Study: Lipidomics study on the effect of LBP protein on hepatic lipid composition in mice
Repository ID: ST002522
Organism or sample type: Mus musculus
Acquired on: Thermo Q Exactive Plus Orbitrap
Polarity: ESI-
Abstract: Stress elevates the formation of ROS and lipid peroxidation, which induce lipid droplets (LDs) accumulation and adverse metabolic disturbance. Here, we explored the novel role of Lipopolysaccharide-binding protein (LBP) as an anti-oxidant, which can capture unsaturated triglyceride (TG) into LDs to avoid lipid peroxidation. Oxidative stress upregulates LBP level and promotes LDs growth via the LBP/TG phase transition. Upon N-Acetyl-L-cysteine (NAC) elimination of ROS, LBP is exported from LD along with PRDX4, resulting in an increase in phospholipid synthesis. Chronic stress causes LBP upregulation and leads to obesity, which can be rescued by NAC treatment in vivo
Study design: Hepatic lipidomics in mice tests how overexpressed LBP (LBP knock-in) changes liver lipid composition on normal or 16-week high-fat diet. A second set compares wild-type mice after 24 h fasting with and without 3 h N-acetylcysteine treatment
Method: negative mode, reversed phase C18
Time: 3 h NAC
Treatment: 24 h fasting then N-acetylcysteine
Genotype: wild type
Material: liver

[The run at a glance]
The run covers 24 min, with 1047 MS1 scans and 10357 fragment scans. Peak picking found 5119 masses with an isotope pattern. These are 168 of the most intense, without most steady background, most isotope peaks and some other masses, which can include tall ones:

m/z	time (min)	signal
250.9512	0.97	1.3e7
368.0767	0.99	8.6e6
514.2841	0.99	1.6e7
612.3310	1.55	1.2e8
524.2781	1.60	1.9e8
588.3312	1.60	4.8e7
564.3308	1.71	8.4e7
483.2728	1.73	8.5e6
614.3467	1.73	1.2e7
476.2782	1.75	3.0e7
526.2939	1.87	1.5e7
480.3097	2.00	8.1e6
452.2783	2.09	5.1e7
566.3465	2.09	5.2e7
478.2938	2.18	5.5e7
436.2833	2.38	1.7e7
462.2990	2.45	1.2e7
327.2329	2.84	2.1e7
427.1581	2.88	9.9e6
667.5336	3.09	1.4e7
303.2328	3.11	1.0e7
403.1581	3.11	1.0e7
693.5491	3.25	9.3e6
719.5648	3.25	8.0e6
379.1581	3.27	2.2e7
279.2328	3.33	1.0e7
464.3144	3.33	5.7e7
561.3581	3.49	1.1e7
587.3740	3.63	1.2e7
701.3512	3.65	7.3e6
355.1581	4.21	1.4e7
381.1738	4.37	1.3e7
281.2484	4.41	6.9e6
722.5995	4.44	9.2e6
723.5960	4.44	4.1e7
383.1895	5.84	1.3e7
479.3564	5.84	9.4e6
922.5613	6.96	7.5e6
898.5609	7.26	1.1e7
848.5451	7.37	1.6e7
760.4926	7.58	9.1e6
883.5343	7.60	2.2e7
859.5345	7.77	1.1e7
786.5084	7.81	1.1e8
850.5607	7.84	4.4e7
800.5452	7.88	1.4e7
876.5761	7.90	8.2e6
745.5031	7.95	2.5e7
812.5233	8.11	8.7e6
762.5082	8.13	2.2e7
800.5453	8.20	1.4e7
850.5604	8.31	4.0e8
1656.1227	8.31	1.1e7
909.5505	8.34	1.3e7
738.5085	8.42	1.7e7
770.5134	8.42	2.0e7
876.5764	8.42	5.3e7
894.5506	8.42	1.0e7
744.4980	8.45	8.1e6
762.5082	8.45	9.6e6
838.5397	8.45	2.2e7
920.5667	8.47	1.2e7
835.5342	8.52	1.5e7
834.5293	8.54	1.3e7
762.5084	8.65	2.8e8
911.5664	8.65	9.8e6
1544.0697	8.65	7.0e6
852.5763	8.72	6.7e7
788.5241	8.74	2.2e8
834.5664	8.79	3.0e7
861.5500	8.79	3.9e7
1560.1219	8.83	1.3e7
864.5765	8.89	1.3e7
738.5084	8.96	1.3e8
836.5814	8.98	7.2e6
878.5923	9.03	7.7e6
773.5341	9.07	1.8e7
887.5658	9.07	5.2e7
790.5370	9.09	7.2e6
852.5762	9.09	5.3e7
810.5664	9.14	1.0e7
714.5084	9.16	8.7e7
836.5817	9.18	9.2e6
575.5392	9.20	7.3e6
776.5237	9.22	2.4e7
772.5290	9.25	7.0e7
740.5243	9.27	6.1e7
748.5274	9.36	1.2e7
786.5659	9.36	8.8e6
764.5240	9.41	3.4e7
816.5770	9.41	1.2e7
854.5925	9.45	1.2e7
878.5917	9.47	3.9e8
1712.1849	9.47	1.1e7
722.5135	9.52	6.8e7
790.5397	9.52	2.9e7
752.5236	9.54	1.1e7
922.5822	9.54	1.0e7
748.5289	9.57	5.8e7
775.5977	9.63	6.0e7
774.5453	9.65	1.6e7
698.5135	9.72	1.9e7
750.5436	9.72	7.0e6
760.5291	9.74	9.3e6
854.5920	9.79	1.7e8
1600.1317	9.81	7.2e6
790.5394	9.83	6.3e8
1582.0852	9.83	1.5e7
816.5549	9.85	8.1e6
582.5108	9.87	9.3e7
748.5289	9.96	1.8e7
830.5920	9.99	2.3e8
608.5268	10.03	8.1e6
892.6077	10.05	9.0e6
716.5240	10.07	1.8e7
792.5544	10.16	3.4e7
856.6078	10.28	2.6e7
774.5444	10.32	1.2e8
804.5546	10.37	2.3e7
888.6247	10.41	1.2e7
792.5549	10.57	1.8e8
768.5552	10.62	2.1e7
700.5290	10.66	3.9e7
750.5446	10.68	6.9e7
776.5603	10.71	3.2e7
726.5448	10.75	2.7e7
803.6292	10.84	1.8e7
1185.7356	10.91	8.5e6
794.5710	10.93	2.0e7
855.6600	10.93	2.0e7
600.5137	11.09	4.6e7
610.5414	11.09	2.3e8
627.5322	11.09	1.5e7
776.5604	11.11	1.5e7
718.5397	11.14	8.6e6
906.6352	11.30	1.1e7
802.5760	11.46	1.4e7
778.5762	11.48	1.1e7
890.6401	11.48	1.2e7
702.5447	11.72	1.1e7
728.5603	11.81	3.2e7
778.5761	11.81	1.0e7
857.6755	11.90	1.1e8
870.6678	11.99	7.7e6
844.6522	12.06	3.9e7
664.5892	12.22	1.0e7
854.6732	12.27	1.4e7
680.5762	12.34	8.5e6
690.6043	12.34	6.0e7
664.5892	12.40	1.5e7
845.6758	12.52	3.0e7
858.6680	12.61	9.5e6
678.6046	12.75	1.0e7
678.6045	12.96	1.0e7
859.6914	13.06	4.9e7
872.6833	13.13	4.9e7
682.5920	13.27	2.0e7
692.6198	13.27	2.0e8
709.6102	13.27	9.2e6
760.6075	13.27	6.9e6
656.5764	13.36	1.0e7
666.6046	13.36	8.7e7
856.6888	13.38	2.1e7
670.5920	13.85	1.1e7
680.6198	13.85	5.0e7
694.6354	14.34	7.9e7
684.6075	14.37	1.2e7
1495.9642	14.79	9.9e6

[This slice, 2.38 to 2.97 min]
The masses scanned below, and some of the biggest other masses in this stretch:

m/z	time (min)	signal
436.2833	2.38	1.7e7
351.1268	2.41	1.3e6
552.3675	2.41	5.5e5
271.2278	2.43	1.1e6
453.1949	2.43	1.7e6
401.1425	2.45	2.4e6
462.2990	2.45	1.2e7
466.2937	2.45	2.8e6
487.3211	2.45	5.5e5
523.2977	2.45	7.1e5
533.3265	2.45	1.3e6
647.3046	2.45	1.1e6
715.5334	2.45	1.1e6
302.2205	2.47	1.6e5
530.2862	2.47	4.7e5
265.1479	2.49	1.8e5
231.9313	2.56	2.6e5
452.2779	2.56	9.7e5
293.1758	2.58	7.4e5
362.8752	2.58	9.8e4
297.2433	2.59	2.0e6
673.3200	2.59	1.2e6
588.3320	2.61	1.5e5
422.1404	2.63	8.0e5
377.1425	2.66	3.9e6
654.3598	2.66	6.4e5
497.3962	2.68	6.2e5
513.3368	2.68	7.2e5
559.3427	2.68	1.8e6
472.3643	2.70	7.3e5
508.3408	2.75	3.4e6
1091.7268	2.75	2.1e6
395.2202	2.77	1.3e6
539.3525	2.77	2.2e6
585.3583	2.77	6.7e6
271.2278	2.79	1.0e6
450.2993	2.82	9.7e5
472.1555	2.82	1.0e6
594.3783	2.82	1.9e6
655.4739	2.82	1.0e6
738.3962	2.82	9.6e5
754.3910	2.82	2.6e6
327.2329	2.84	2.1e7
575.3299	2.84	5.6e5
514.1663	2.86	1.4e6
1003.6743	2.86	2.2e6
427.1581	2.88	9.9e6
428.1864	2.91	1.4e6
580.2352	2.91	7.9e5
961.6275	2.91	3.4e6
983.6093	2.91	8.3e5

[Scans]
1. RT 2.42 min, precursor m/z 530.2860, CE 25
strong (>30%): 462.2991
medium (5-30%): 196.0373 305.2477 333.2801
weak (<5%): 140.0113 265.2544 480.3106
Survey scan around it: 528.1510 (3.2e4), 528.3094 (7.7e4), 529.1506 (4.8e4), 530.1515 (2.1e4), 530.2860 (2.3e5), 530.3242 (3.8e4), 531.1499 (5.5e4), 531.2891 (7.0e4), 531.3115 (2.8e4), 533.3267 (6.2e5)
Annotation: C24H46NNaO8P-; most likely C24H48NO8P as [M+Na-2H]-. No structure assigned. This ion alone may not settle the call. Estimated probability 0.73.
Assigned peaks:
305.2477 C20H33O2-
333.2801 C22H37O2-
462.2991 C23H45NO6P- (loss of CHNaO2)

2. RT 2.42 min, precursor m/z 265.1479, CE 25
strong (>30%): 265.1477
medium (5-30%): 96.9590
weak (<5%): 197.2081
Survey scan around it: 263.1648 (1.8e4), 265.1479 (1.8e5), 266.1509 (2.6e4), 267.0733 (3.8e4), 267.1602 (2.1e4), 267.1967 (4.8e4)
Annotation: Likely inorganic or metal-containing ion. This scan alone may not settle the call. Estimated probability 0.78.

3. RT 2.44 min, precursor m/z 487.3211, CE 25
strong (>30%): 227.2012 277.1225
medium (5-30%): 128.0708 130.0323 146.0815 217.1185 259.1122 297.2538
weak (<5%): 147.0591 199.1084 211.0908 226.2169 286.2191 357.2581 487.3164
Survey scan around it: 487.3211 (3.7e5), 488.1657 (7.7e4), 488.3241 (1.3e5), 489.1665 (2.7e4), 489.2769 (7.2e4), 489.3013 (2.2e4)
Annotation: Tentative formulas, best first: C25H47N2O5S- 0.61. The first would be C25H48N2O5S as [M-H]-. If C25H47N2O5S-: peaks explained: 357.2581 C19H37N2O2S-, 297.2538 C17H33N2O2-, 277.1225 C11H21N2O4S-, 227.2012 C14H27O2-, 217.1185 C9H17N2O4-, 146.0815 C6H12NO3-, 130.0323 C5H8NOS-, 128.0708 C6H10NO2-.

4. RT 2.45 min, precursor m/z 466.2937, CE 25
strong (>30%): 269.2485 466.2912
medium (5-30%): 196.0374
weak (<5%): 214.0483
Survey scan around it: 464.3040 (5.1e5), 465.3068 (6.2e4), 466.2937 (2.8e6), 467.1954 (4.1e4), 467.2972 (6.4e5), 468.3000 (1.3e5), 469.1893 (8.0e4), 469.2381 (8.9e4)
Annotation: Tentatively the lipid LPE 17:0 (C22H46NO7P, [M-H]-). Estimated probability 0.63.
Assigned peaks:
196.0374 C5H11NO5P-
269.2485 C17H33O2-
466.2912 precursor

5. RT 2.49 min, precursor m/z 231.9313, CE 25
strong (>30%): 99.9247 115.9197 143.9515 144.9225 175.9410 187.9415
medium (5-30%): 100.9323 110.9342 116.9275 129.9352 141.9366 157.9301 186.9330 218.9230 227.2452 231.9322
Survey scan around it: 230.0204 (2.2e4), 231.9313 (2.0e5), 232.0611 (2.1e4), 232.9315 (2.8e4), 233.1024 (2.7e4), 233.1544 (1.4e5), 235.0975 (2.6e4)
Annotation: Likely inorganic or metal-containing ion. Estimated probability 0.80.

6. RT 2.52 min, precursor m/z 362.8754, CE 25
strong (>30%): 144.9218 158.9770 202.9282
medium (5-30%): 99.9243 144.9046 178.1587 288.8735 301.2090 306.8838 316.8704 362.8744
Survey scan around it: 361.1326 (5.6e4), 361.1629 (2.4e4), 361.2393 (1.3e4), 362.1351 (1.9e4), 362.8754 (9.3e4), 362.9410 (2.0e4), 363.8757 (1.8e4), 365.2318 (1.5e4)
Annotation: Likely inorganic or metal-containing ion. Estimated probability 0.80.

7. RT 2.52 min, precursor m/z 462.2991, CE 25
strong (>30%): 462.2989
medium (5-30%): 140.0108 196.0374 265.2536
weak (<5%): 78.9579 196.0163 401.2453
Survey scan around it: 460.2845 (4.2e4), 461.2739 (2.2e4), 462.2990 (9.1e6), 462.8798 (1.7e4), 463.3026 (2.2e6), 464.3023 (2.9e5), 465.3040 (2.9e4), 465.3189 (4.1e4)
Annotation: The ion is C23H45NO6P-. Estimated probability 0.99. Likely class: Glycerophospholipids.
Assigned peaks:
140.0108 C2H7NO4P-
196.0374 C5H11NO5P-
265.2536 C18H33O-
401.2453 C21H38O5P- (loss of C2H7NO)
462.2989 precursor

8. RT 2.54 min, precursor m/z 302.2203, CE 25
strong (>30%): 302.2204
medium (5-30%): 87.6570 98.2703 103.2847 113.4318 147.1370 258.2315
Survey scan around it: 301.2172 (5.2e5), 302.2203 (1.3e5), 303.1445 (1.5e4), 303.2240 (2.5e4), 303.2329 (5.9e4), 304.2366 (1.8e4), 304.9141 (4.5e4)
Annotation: Tentative composition C20H29O2-. What was isolated is the M+1 isotope of that ion.

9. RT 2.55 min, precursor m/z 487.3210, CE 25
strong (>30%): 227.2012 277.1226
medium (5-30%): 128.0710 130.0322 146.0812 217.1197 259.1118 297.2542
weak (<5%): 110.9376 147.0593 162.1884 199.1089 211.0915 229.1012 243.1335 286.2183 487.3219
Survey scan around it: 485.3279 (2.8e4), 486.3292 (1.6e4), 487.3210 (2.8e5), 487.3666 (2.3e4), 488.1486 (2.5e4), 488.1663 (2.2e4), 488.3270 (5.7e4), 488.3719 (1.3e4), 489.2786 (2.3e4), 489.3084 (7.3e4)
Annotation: Tentative formulas, best first: C25H47N2O5S- 0.46.

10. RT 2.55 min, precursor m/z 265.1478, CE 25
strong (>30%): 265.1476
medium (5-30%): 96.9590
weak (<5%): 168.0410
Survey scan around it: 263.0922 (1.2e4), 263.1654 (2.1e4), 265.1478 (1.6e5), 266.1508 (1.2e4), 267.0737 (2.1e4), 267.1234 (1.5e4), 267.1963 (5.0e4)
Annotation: Likely inorganic or metal-containing ion. This scan alone may not settle the call. Estimated probability 0.78.

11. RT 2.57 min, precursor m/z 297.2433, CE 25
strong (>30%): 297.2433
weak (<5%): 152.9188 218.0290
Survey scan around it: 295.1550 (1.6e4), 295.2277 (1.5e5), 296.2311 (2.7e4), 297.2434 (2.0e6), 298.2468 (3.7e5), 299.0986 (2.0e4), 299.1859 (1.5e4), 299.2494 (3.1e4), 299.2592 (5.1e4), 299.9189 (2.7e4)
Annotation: Tentative composition C18H33O3-. This scan alone may not settle the call.

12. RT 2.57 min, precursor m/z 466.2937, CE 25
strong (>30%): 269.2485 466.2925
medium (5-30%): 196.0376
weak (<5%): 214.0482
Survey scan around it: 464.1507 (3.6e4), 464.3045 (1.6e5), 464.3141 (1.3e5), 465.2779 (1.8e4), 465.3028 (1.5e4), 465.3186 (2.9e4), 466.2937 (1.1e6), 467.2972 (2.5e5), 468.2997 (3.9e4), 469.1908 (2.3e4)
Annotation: Tentatively the lipid LPE 17:0 (C22H46NO7P, [M-H]-). Estimated probability 0.63.
Assigned peaks:
196.0376 C5H11NO5P-
269.2485 C17H33O2-
466.2925 precursor

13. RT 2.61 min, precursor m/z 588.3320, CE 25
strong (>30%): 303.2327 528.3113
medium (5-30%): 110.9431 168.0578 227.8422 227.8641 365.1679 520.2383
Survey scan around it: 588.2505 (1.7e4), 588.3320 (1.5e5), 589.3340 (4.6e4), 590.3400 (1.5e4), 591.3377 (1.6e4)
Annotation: LPC 20:4, C28H50NO7P, [M+HCOO]-; lysophosphatidylcholine by its class-specific fragments.
Assigned peaks:
303.2327 C20H31O2-

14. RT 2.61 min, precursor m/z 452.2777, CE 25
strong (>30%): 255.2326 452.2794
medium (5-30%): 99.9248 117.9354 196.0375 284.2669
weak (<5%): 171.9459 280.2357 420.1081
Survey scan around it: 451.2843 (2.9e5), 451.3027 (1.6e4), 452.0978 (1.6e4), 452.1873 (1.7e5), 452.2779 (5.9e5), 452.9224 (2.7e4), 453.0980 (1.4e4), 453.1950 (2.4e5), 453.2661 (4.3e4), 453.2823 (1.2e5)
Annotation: Lipid: LPE 16:0 (C21H44NO7P, [M-H]-).
Assigned peaks:
196.0375 C5H11NO5P-
255.2326 C16H31O2-
452.2794 precursor

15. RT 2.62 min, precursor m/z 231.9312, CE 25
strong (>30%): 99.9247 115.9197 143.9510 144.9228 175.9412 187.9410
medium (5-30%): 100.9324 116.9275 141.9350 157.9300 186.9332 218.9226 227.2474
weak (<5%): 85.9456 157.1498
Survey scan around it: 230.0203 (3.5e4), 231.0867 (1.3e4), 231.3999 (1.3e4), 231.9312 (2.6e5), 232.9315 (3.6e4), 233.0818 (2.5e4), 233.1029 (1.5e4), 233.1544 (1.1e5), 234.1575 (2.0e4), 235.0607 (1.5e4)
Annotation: Likely inorganic or metal-containing ion. Estimated probability 0.80.

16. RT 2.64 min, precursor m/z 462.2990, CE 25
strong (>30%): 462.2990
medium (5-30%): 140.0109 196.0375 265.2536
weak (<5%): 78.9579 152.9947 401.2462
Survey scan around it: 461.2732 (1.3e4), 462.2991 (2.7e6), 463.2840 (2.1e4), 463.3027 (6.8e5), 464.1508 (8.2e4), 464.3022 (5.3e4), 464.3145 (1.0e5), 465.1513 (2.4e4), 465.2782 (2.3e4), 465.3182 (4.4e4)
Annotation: The ion is C23H45NO6P-. Estimated probability 0.99. Likely class: Glycerophospholipids.
Assigned peaks:
140.0109 C2H7NO4P-
196.0375 C5H11NO5P-
265.2536 C18H33O-
401.2462 C21H38O5P- (loss of C2H7NO)
462.2990 precursor

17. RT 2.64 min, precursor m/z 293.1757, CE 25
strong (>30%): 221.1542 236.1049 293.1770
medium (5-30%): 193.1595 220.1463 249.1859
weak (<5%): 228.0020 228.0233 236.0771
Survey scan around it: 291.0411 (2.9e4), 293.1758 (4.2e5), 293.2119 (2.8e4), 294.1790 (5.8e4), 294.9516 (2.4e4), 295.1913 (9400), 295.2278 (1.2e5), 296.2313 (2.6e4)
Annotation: The ion is C17H25O4-. Estimated probability 1.00.
Assigned peaks:
193.1595 C13H21O-
220.1463 C14H20O2-•
221.1542 C14H21O2- (loss of C3H4O2)
236.1049 C13H16O4-•
249.1859 C16H25O2- (loss of CO2)
293.1770 precursor

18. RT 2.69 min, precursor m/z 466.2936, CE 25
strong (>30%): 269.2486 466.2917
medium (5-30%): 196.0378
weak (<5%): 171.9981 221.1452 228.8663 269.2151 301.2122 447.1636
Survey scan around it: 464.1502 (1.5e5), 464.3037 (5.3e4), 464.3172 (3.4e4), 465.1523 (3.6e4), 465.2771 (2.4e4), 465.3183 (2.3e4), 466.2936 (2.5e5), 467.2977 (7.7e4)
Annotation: lysophosphatidylethanolamine; LPE 17:0; C22H46NO7P; [M-H]-.
Assigned peaks:
196.0378 C5H11NO5P-
269.2486 C17H33O2-
466.2917 precursor

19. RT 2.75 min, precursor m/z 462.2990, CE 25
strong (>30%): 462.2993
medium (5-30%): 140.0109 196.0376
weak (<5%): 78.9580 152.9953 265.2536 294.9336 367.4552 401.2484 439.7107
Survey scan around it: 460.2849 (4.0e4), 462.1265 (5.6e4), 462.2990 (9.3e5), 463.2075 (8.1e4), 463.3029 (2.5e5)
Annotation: The ion is C23H45NO6P-. Estimated probability 0.99. Likely class: Glycerophospholipids.
Assigned peaks:
140.0109 C2H7NO4P-
152.9953 C3H6O5P-
196.0376 C5H11NO5P-
265.2536 C18H33O-
462.2993 precursor

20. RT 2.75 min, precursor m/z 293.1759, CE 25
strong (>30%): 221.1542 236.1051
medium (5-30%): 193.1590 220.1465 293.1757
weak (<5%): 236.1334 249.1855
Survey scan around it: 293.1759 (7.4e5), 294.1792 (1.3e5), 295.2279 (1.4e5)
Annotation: The ion is C17H25O4-. Estimated probability 1.00.
Assigned peaks:
193.1590 C13H21O-
220.1465 C14H20O2-•
221.1542 C14H21O2- (loss of C3H4O2)
236.1051 C13H16O4-•
249.1855 C16H25O2- (loss of CO2)
293.1757 precursor

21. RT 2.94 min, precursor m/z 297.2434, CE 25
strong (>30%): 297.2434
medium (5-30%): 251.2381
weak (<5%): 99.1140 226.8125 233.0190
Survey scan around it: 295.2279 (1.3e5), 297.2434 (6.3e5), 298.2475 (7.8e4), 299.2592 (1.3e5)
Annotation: The ion is C18H33O3-. Estimated probability 0.92. Likely class: Fatty Acyls. Possibly formed in the source.
Assigned peaks:
251.2381 C17H31O- (loss of CH2O2)
297.2434 precursor

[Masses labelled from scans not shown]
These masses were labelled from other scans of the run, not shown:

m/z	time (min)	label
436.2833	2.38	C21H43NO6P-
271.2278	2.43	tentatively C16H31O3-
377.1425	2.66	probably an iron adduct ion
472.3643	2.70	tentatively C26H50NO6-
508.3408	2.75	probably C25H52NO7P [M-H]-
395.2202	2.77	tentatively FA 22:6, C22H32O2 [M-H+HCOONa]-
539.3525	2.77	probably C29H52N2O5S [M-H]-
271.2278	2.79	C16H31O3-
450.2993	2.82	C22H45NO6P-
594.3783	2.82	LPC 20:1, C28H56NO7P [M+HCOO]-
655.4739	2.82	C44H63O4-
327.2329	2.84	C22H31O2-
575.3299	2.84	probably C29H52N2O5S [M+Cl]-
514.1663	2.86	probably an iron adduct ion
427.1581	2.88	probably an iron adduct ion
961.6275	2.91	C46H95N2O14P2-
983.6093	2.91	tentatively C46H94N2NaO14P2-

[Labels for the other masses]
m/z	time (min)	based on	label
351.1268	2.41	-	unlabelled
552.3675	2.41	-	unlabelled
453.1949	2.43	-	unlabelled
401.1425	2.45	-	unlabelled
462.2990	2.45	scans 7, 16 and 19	C23H45NO6P-
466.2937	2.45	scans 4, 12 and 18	LPE 17:0, C22H46NO7P [M-H]-
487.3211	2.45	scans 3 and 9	unlabelled
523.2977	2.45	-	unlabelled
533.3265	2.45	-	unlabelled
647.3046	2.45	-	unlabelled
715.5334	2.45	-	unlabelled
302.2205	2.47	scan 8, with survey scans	probably an isotope peak of 301.2171
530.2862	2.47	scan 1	probably C24H48NO8P [M+Na-2H]-
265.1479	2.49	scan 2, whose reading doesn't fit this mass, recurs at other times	unlabelled (perhaps background, or a peak's tail)
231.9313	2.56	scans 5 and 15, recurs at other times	probably an inorganic or metal-containing ion (perhaps background, or a peak's tail)
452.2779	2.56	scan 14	LPE 16:0, C21H44NO7P [M-H]-
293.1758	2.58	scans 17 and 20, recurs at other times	C17H25O4- (perhaps background, or a peak's tail)
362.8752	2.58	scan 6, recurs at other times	probably an inorganic or metal-containing ion (perhaps background, or a peak's tail)
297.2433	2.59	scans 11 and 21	tentatively C18H33O3-
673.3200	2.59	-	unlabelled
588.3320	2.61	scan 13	LPC 20:4, C28H50NO7P [M+HCOO]-
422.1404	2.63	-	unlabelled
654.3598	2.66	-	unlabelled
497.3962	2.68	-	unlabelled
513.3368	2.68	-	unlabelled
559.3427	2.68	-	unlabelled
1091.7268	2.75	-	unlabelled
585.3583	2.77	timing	probably [M+HCOO]- of the molecule that gives 539.3525 (C29H52N2O5S)
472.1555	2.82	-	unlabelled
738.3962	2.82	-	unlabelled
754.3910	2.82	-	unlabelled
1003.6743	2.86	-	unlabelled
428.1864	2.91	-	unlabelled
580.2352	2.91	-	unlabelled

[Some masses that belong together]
- At 2.77 min, 2 masses probably come from one molecule, C29H52N2O5S: 539.3525 [M-H]- and 585.3583 [M+HCOO]-.